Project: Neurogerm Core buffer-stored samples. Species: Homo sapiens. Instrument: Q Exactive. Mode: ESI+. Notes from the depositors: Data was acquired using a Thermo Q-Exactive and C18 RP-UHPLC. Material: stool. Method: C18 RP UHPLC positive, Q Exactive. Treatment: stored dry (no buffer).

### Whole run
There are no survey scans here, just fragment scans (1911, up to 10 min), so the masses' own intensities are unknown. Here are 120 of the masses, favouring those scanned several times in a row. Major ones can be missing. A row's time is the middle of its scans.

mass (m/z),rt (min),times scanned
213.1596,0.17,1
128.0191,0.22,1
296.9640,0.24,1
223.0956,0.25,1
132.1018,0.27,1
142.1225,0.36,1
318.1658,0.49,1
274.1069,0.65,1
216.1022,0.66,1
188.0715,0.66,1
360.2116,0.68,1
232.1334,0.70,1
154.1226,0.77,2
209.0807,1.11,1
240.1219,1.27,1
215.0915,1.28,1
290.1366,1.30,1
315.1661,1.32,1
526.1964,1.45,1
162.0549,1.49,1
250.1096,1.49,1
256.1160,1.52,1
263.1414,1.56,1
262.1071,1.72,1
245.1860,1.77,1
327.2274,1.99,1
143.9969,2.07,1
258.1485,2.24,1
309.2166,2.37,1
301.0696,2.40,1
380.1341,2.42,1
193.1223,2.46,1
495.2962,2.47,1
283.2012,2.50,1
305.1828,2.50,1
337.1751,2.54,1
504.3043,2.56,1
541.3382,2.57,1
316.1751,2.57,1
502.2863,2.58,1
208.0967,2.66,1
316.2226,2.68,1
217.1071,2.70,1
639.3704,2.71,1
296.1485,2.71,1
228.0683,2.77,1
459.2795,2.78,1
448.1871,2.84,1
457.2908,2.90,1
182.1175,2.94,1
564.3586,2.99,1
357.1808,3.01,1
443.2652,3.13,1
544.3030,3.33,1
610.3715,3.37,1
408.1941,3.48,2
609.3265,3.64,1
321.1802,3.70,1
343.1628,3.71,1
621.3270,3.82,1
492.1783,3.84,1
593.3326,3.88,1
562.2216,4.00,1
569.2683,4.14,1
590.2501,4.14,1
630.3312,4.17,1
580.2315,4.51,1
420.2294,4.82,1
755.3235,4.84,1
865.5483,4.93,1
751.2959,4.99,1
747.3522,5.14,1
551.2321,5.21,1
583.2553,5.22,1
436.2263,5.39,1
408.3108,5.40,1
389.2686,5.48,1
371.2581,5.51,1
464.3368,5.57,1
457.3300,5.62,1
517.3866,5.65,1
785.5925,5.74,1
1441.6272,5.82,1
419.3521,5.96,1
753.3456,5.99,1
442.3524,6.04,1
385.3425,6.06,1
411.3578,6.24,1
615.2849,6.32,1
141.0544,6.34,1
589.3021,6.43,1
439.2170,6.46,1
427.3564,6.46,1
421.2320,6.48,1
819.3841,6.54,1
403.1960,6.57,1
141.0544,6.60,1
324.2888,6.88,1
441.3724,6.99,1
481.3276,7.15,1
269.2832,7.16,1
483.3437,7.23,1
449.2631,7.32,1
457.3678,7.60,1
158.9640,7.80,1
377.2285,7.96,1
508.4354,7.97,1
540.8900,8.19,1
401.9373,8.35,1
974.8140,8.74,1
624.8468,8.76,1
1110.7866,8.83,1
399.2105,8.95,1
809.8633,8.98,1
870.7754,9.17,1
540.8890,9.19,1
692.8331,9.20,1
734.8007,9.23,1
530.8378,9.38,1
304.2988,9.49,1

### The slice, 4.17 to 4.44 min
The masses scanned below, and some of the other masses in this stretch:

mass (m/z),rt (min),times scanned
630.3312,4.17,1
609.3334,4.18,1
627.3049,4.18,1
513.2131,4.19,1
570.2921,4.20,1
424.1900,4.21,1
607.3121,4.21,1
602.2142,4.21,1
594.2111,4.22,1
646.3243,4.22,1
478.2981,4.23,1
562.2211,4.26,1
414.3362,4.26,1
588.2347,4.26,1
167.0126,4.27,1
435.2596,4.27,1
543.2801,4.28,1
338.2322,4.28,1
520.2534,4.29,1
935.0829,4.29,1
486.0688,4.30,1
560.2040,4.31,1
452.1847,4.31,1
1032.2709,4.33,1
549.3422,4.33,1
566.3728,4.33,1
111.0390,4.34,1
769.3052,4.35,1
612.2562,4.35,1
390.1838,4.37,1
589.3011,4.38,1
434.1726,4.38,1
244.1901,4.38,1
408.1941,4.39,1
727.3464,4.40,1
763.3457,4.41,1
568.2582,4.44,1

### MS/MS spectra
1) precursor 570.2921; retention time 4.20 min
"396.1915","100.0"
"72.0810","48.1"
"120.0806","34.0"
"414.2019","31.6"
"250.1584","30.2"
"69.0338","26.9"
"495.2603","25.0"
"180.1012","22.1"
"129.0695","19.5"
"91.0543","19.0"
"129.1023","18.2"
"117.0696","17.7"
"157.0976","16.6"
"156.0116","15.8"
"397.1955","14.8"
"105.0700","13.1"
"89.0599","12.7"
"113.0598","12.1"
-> Tentative formulas, best first: C29H40N5O7+, score 0.10. Mass differences fit C2H5NO2 to 495.2603. Low-mass fragments fit 129.1023 C6H13N2O+, 129.0695 C10H9+, 120.0806 C8H10N+, 117.0696 C9H9+, 113.0598 C6H9O2+, 105.0700 C8H9+, 91.0543 C7H7+, 89.0599 C4H9O2+, 72.0810 C4H10N+, 69.0338 C4H5O+. Commonly read as 120.0806 (phenylalanine immonium), 91.0543 (benzyl or tropylium), though other structures fit.

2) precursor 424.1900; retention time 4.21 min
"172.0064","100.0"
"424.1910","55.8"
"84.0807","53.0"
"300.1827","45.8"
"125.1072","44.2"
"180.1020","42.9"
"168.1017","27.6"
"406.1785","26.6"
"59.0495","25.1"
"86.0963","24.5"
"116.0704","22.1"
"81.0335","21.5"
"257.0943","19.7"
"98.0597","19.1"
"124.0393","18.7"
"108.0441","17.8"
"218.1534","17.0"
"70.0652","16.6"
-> Tentative composition C20H30N3O5S+.
Annotated peaks:
m/z 424.1910 C20H30N3O5S+ precursor
m/z 406.1785 C20H28N3O4S+ loss of H2O
m/z 300.1827 C18H24N2O2+•
m/z 257.0943 C11H17N2O3S+
m/z 218.1534 C14H20NO+
m/z 180.1020 C10H14NO2+
m/z 172.0064 C6H6NO3S+
m/z 168.1017 C9H14NO2+
m/z 125.1072 C7H13N2+
m/z 124.0393 C6H6NO2+
m/z 116.0704 C5H10NO2+
m/z 108.0441 C6H6NO+
m/z 98.0597 C5H8NO+
m/z 86.0963 C5H12N+
m/z 84.0807 C5H10N+
m/z 81.0335 C5H5O+
m/z 70.0652 C4H8N+
m/z 59.0495 C3H7O+
Chance of each structure for C20H29N3O5S [M+H]+:
CC(C)(O)CN(CC(O)C(N)Cc1ccccc1)S(=O)(=O)c1ccc(N)cc1O (in silico) 0.13
none of these 0.87

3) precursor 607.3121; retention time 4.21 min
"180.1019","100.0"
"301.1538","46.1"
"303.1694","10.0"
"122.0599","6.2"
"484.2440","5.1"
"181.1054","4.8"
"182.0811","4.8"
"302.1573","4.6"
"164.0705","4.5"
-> C33H43N4O7+; most likely C33H42N4O7 as [M+H]+. No structure assigned. Class: Tetrapyrroles and derivatives.
Annotated peaks:
m/z 484.2440 C26H34N3O6+
m/z 303.1694 C17H23N2O3+
m/z 301.1538 C17H21N2O3+
m/z 182.0811 C9H12NO3+
m/z 180.1019 C10H14NO2+
m/z 164.0705 C9H10NO2+
m/z 122.0599 C7H8NO+

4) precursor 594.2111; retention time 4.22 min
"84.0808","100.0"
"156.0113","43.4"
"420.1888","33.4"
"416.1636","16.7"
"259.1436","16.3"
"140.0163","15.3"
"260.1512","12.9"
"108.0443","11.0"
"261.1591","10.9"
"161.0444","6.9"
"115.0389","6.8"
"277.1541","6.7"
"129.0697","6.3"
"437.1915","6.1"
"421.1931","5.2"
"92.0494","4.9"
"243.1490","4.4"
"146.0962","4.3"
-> Tentative formulas, best first: C27H36N3O10S+, score 0.31. Low-mass fragments fit 129.0697 C10H9+, 115.0389 C5H7O3+, 108.0443 C6H6NO+, 84.0808 C5H10N+. Commonly read as 84.0808 (lysine or pipecolate immonium), though other structures fit.

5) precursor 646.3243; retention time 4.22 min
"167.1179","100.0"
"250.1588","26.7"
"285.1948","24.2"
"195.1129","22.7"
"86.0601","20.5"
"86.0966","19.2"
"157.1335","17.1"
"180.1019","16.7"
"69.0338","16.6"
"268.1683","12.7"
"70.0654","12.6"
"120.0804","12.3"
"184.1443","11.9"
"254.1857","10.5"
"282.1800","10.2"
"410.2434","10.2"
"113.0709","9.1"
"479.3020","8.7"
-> Low-mass fragments fit 167.1179 C9H15N2O+, 157.1335 C8H17N2O+, 120.0804 C8H10N+, 113.0709 C5H9N2O+, 86.0966 C5H12N+, 86.0601 C4H8NO+, 70.0654 C4H8N+, 69.0338 C4H5O+. Commonly read as 86.0966 (leucine or isoleucine immonium), though other structures fit.

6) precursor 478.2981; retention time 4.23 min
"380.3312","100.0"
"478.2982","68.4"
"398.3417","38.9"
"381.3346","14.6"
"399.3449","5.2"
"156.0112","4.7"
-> Tentative composition C27H44NO4S+. Class: Steroids and steroid derivatives.
Annotated peaks:
m/z 478.2982 C27H44NO4S+ precursor
m/z 398.3417 C27H44NO+ loss of SO3
m/z 380.3312 C27H42N+ loss of H2O4S
m/z 156.0112 C6H6NO2S+

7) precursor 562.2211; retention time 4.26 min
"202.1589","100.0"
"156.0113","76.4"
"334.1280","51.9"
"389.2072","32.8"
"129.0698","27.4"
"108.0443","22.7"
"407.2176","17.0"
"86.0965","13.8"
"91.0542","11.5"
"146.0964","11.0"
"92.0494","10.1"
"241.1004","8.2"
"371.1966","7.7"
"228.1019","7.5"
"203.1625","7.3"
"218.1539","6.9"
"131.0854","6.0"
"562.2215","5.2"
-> Tentative composition C27H36N3O8S+.
Annotated peaks:
m/z 562.2215 C27H36N3O8S+ precursor
m/z 407.2176 C21H31N2O6+
m/z 389.2072 C21H29N2O5+
m/z 371.1966 C21H27N2O4+
m/z 218.1539 C14H20NO+
m/z 202.1589 C14H20N+
m/z 156.0113 C6H6NO2S+
m/z 146.0964 C10H12N+
m/z 131.0854 C10H11+
m/z 129.0698 C10H9+
m/z 108.0443 C6H6NO+
m/z 92.0494 C6H6N+
m/z 91.0542 C7H7+
m/z 86.0965 C5H12N+

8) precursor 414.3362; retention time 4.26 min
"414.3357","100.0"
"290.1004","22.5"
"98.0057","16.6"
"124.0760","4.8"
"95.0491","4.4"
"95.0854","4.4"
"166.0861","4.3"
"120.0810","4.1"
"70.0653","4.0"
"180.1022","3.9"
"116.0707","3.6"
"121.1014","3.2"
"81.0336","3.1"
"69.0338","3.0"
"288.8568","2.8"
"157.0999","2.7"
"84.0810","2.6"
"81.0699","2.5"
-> C27H44NO2+; most likely C27H43NO2 as [M+H]+. No structure assigned. This scan alone may not settle the call.
Annotated peaks:
m/z 414.3357 C27H44NO2+ precursor
m/z 180.1022 C10H14NO2+
m/z 166.0861 C9H12NO2+
m/z 124.0760 C7H10NO+
m/z 121.1014 C9H13+
m/z 120.0810 C8H10N+
m/z 116.0707 C5H10NO2+
m/z 95.0854 C7H11+
m/z 95.0491 C6H7O+
m/z 84.0810 C5H10N+
m/z 81.0699 C6H9+
m/z 81.0336 C5H5O+
m/z 70.0653 C4H8N+
m/z 69.0338 C4H5O+
Chance of each structure for C27H43NO2 [M+H]+:
CC1C=CC2(NC1)OC1CC3C4CCC5CC(O)CCC5(C)C4CCC3(C)C1C2C (in silico) 0.10
CC1CNC2=C(C1)OC1CC3C4CCC5CC(O)CCC5(C)C4CCC3(C)C1C2C 0.06
CC1CN=C(C(C)C2CCC3C4CCC5CC(O)CCC5(C)C4CCC23C)C(=O)C1 0.05
none of these 0.79

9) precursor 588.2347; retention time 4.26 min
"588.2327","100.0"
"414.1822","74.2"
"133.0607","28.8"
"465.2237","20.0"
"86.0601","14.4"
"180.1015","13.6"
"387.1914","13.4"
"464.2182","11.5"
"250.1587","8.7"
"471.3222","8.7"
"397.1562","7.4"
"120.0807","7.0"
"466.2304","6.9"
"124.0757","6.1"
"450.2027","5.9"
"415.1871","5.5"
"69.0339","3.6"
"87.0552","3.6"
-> Tentative composition C27H39N3NaO8S+.
Annotated peaks:
m/z 588.2327 C27H39N3NaO8S+ precursor
m/z 466.2304 C24H33N3NaO5+
m/z 180.1015 C10H14NO2+
m/z 133.0607 C4H9N2O3+
m/z 124.0757 C7H10NO+
m/z 120.0807 C8H10N+
m/z 87.0552 C3H7N2O+
m/z 86.0601 C4H8NO+
m/z 69.0339 C4H5O+

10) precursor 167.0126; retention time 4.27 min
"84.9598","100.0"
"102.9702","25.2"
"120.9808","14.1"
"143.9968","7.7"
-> Likely inorganic or metal-containing ion.

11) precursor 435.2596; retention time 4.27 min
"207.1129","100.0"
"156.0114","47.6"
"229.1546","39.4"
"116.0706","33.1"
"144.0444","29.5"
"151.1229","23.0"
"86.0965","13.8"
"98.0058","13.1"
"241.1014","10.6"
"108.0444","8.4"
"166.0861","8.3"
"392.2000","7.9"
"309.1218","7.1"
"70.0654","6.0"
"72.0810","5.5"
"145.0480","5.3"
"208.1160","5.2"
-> Low-mass fragments fit 151.1229 C9H15N2+, 116.0706 C5H10NO2+, 108.0444 C6H6NO+, 86.0965 C5H12N+, 72.0810 C4H10N+, 70.0654 C4H8N+.

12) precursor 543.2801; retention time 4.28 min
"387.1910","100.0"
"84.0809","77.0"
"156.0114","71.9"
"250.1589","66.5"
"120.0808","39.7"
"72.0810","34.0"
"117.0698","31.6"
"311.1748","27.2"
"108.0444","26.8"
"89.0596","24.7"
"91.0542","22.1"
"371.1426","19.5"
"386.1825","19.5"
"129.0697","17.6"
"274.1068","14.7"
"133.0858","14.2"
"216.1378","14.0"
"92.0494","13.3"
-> Low-mass fragments fit 129.0697 C10H9+, 120.0808 C8H10N+, 117.0698 C9H9+, 108.0444 C6H6NO+, 92.0494 C6H6N+, 91.0542 C7H7+, 89.0596 C4H9O2+, 84.0809 C5H10N+, 72.0810 C4H10N+. Commonly read as 120.0808 (phenylalanine immonium), 91.0542 (benzyl or tropylium), 89.0596 (polyethylene glycol unit), though other structures fit.

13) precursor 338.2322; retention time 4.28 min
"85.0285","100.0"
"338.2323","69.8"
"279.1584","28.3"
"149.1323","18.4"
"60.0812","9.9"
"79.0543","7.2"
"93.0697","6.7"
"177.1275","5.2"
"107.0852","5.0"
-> CAR 12:3, C19H31NO4, [M+H]+; acylcarnitine by its class-specific fragments.
Annotated peaks:
m/z 338.2323 C19H32NO4+ precursor
m/z 279.1584 C16H23O4+ loss of C3H9N
m/z 177.1275 C12H17O+
m/z 149.1323 C11H17+
m/z 107.0852 C8H11+
m/z 93.0697 C7H9+
m/z 85.0285 C4H5O2+
m/z 79.0543 C6H7+
m/z 60.0812 C3H10N+

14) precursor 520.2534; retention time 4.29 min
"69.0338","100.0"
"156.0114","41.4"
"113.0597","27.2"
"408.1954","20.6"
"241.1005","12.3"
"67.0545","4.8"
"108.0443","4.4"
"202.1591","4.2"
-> Low-mass fragments fit 113.0597 C6H9O2+, 69.0338 C4H5O+.

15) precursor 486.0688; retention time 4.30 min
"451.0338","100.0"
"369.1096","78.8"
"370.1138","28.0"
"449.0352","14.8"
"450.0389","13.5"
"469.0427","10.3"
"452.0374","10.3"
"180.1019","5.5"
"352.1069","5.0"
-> Mass differences fit NH3 to 469.0427, H2O + NH3 to 451.0338.

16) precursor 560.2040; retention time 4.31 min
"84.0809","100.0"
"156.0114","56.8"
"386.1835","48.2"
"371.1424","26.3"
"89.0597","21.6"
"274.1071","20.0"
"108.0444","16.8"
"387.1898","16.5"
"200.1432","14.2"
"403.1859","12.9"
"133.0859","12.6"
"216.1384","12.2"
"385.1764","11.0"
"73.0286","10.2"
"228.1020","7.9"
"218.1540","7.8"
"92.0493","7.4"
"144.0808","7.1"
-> Low-mass fragments fit 144.0808 C10H10N+, 133.0859 C6H13O3+, 108.0444 C6H6NO+, 92.0493 C6H6N+, 89.0597 C4H9O2+, 84.0809 C5H10N+, 73.0286 C3H5O2+. Commonly read as 89.0597 (polyethylene glycol unit), 84.0809 (lysine or pipecolate immonium), though other structures fit.

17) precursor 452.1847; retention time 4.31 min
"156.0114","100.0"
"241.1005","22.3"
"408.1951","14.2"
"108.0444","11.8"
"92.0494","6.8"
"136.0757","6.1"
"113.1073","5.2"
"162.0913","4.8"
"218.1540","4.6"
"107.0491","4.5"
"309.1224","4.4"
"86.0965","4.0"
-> C21H30N3O6S+; most likely C21H29N3O6S as [M+H]+. No structure assigned. Class: Benzene and substituted derivatives.
Annotated peaks:
m/z 408.1951 C20H30N3O4S+ loss of CO2
m/z 309.1224 C18H17N2O3+
m/z 218.1540 C14H20NO+
m/z 162.0913 C10H12NO+
m/z 156.0114 C6H6NO2S+
m/z 136.0757 C8H10NO+
m/z 113.1073 C6H13N2+
m/z 108.0444 C6H6NO+
m/z 107.0491 C7H7O+
m/z 92.0494 C6H6N+
m/z 86.0965 C5H12N+
Chance of each structure for C21H29N3O6S [M+H]+:
CC(C)CN(CC(O)C(Cc1ccc(O)cc1)NC(=O)O)S(=O)(=O)c1ccc(N)cc1 (in silico) 0.14
none of these 0.86

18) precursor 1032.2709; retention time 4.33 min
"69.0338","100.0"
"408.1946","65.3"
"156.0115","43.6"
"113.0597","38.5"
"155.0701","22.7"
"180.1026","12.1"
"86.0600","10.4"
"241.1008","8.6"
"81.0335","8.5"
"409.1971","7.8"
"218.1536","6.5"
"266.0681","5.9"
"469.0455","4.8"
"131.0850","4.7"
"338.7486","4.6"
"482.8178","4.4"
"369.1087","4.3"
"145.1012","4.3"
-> Low-mass fragments fit 113.0597 C6H9O2+, 86.0600 C4H8NO+, 81.0335 C5H5O+, 69.0338 C4H5O+.

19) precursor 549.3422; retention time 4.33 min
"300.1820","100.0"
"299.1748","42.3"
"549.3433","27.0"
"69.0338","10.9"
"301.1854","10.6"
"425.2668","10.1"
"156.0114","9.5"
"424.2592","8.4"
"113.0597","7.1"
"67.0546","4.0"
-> C32H45N4O4+; most likely C32H44N4O4 as [M+H]+. No structure assigned. Class: Tetrapyrroles and derivatives. This scan alone may not settle the call.
Annotated peaks:
m/z 549.3433 C32H45N4O4+ precursor
m/z 424.2592 C25H34N3O3+
m/z 300.1820 C18H24N2O2+•
m/z 299.1748 C18H23N2O2+
m/z 113.0597 C6H9O2+
m/z 69.0338 C4H5O+
m/z 67.0546 C5H7+

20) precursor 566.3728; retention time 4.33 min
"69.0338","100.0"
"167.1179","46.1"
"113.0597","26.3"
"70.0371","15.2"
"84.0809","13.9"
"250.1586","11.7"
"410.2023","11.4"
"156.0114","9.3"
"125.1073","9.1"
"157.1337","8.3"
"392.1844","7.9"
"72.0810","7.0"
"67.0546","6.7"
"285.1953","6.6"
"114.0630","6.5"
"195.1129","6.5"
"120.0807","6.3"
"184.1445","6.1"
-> Low-mass fragments fit 167.1179 C9H15N2O+, 157.1337 C8H17N2O+, 125.1073 C7H13N2+, 120.0807 C8H10N+, 113.0597 C6H9O2+, 84.0809 C5H10N+, 72.0810 C4H10N+, 69.0338 C4H5O+, 67.0546 C5H7+.

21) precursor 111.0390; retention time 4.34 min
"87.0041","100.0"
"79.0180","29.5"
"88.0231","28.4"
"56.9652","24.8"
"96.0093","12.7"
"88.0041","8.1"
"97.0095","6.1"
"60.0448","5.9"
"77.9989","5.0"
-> Low-mass fragments fit 60.0448 C2H6NO+.

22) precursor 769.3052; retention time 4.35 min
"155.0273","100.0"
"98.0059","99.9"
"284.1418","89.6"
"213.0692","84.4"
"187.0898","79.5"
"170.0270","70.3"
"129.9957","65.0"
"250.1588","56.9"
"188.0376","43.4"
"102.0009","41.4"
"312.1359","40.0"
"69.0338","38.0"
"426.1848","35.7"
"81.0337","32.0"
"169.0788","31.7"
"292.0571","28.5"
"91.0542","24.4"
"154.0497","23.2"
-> Tentative composition C37H49N6O8S2+. Class: Carboxylic acids and derivatives.
Annotated peaks:
m/z 284.1418 C13H22N3O2S+
m/z 188.0376 C7H10NO3S+
m/z 187.0898 C8H15N2OS+
m/z 170.0270 C7H8NO2S+
m/z 169.0788 C8H13N2S+
m/z 155.0273 C6H7N2OS+
m/z 154.0497 C7H8NO3+
m/z 129.9957 C4H4NO2S+
m/z 102.0009 C3H4NOS+
m/z 98.0059 C4H4NS+
m/z 91.0542 C7H7+
m/z 81.0337 C5H5O+
m/z 69.0338 C4H5O+

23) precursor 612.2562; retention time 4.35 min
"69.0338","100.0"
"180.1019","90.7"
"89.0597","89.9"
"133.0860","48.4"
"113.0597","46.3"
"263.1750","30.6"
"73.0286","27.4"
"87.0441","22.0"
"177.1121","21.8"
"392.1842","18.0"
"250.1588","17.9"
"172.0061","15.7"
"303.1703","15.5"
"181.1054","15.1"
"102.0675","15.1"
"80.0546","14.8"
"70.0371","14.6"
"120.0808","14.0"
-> Low-mass fragments fit 133.0860 C6H13O3+, 120.0808 C8H10N+, 113.0597 C6H9O2+, 89.0597 C4H9O2+, 87.0441 C4H7O2+, 73.0286 C3H5O2+, 69.0338 C4H5O+. Commonly read as 133.0860 (polyethylene glycol unit), 89.0597 (polyethylene glycol unit), though other structures fit.

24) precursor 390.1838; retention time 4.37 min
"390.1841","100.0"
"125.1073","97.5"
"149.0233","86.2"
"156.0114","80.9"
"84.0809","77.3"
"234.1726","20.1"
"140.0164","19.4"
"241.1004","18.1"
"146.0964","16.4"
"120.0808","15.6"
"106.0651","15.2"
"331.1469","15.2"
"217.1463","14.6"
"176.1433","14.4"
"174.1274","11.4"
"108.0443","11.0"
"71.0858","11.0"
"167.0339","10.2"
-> Tentative composition C20H28N3O3S+. This ion alone may not settle the call.
Annotated peaks:
m/z 390.1841 C20H28N3O3S+ precursor
m/z 331.1469 C18H23N2O2S+ loss of C2H5NO
m/z 234.1726 C14H22N2O+•
m/z 217.1463 C14H19NO+•
m/z 176.1433 C12H18N+
m/z 174.1274 C12H16N+
m/z 156.0114 C6H6NO2S+
m/z 149.0233 C8H5O3+
m/z 146.0964 C10H12N+
m/z 140.0164 C6H6NOS+
m/z 125.1073 C7H13N2+
m/z 120.0808 C8H10N+
m/z 108.0443 C6H6NO+
m/z 106.0651 C7H8N+
m/z 84.0809 C5H10N+
m/z 71.0858 C5H11+

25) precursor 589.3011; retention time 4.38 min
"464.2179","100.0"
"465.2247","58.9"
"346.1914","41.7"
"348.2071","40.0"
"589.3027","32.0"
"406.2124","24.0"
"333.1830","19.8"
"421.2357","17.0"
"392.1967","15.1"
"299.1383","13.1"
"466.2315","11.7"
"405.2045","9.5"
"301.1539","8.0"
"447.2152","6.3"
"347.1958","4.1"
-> C33H41N4O6+; most likely C33H40N4O6 as [M+H]+. No structure assigned. Class: Tetrapyrroles and derivatives.
Annotated peaks:
m/z 589.3027 C33H41N4O6+ precursor
m/z 466.2315 C26H32N3O5+
m/z 465.2247 C26H31N3O5+•
m/z 464.2179 C26H30N3O5+
m/z 406.2124 C24H28N3O3+
m/z 392.1967 C23H26N3O3+
m/z 348.2071 C22H26N3O+
m/z 346.1914 C22H24N3O+
m/z 333.1830 C21H23N3O+•
m/z 301.1539 C17H21N2O3+
m/z 299.1383 C17H19N2O3+
Chance of each structure for C33H40N4O6 [M+H]+:
CC=C1C(=CC2=NC(=Cc3[nH]c(CC4NC(=O)C(CC)=C4C)c(C)c3CCC(=O)O)C(CCC(=O)O)=C2C)NC(=O)C1C (in silico) 0.10
none of these 0.90

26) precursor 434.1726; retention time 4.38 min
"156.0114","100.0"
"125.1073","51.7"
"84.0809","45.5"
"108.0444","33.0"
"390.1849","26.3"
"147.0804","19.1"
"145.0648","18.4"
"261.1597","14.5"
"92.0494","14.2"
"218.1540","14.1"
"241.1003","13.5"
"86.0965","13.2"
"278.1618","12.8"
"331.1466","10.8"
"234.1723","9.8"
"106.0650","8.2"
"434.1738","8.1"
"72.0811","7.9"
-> Tentative composition C21H28N3O5S+. Class: Benzene and substituted derivatives.
Annotated peaks:
m/z 434.1738 C21H28N3O5S+ precursor
m/z 390.1849 C20H28N3O3S+ loss of CO2
m/z 331.1466 C18H23N2O2S+
m/z 278.1618 C15H22N2O3+•
m/z 261.1597 C15H21N2O2+
m/z 218.1540 C14H20NO+
m/z 156.0114 C6H6NO2S+
m/z 147.0804 C10H11O+
m/z 145.0648 C10H9O+
m/z 125.1073 C7H13N2+
m/z 108.0444 C6H6NO+
m/z 106.0650 C7H8N+
m/z 92.0494 C6H6N+
m/z 86.0965 C5H12N+
m/z 84.0809 C5H10N+
m/z 72.0811 C4H10N+

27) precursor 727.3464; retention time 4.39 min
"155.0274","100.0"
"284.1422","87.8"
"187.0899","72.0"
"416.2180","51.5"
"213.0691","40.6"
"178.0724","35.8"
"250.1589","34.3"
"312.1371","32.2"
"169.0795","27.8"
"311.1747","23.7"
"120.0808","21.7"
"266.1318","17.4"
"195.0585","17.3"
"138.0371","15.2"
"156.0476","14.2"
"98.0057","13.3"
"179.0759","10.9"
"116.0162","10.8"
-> Low-mass fragments fit 120.0808 C8H10N+. Commonly read as 120.0808 (phenylalanine immonium), though other structures fit.

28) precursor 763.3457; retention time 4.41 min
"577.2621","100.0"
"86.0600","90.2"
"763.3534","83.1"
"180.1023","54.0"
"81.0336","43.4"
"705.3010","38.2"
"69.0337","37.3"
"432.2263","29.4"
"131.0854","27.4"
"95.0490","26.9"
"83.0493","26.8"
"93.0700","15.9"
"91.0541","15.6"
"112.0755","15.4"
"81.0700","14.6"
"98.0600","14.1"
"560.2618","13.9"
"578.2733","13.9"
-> Low-mass fragments fit 131.0854 C10H11+, 98.0600 C5H8NO+, 93.0700 C7H9+, 91.0541 C7H7+, 86.0600 C4H8NO+, 83.0493 C5H7O+, 81.0700 C6H9+, 81.0336 C5H5O+, 69.0337 C4H5O+. Commonly read as 91.0541 (benzyl or tropylium), though other structures fit.

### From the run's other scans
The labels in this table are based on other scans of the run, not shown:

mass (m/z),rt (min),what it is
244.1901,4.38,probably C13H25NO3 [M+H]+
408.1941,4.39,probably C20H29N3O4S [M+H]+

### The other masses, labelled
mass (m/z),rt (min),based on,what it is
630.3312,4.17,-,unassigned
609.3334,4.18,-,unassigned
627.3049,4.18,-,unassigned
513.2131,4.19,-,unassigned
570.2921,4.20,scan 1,unassigned
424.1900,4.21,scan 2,tentatively C20H30N3O5S+
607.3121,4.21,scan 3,probably C33H42N4O7 [M+H]+
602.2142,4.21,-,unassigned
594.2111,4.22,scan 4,unassigned
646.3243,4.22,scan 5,unassigned
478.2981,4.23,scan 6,tentatively C27H44NO4S+
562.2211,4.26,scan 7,tentatively C27H36N3O8S+
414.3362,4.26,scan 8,probably C27H43NO2 [M+H]+
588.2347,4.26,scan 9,tentatively C27H39N3NaO8S+
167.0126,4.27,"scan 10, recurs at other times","probably an inorganic or metal-containing ion (perhaps background, or a peak's tail)"
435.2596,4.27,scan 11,unassigned
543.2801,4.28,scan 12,unassigned
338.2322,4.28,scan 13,"CAR 12:3, C19H31NO4 [M+H]+"
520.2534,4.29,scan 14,unassigned
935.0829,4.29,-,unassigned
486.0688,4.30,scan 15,unassigned
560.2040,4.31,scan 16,unassigned
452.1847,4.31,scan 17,probably C21H29N3O6S [M+H]+
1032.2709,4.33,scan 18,unassigned
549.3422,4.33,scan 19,probably C32H44N4O4 [M+H]+
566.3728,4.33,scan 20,unassigned
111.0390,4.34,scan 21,unassigned
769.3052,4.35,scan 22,tentatively C37H49N6O8S2+
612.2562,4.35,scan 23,unassigned
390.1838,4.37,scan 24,tentatively C20H28N3O3S+
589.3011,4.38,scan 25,probably C33H40N4O6 [M+H]+
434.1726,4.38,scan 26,tentatively C21H28N3O5S+
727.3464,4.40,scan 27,unassigned
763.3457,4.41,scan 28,unassigned
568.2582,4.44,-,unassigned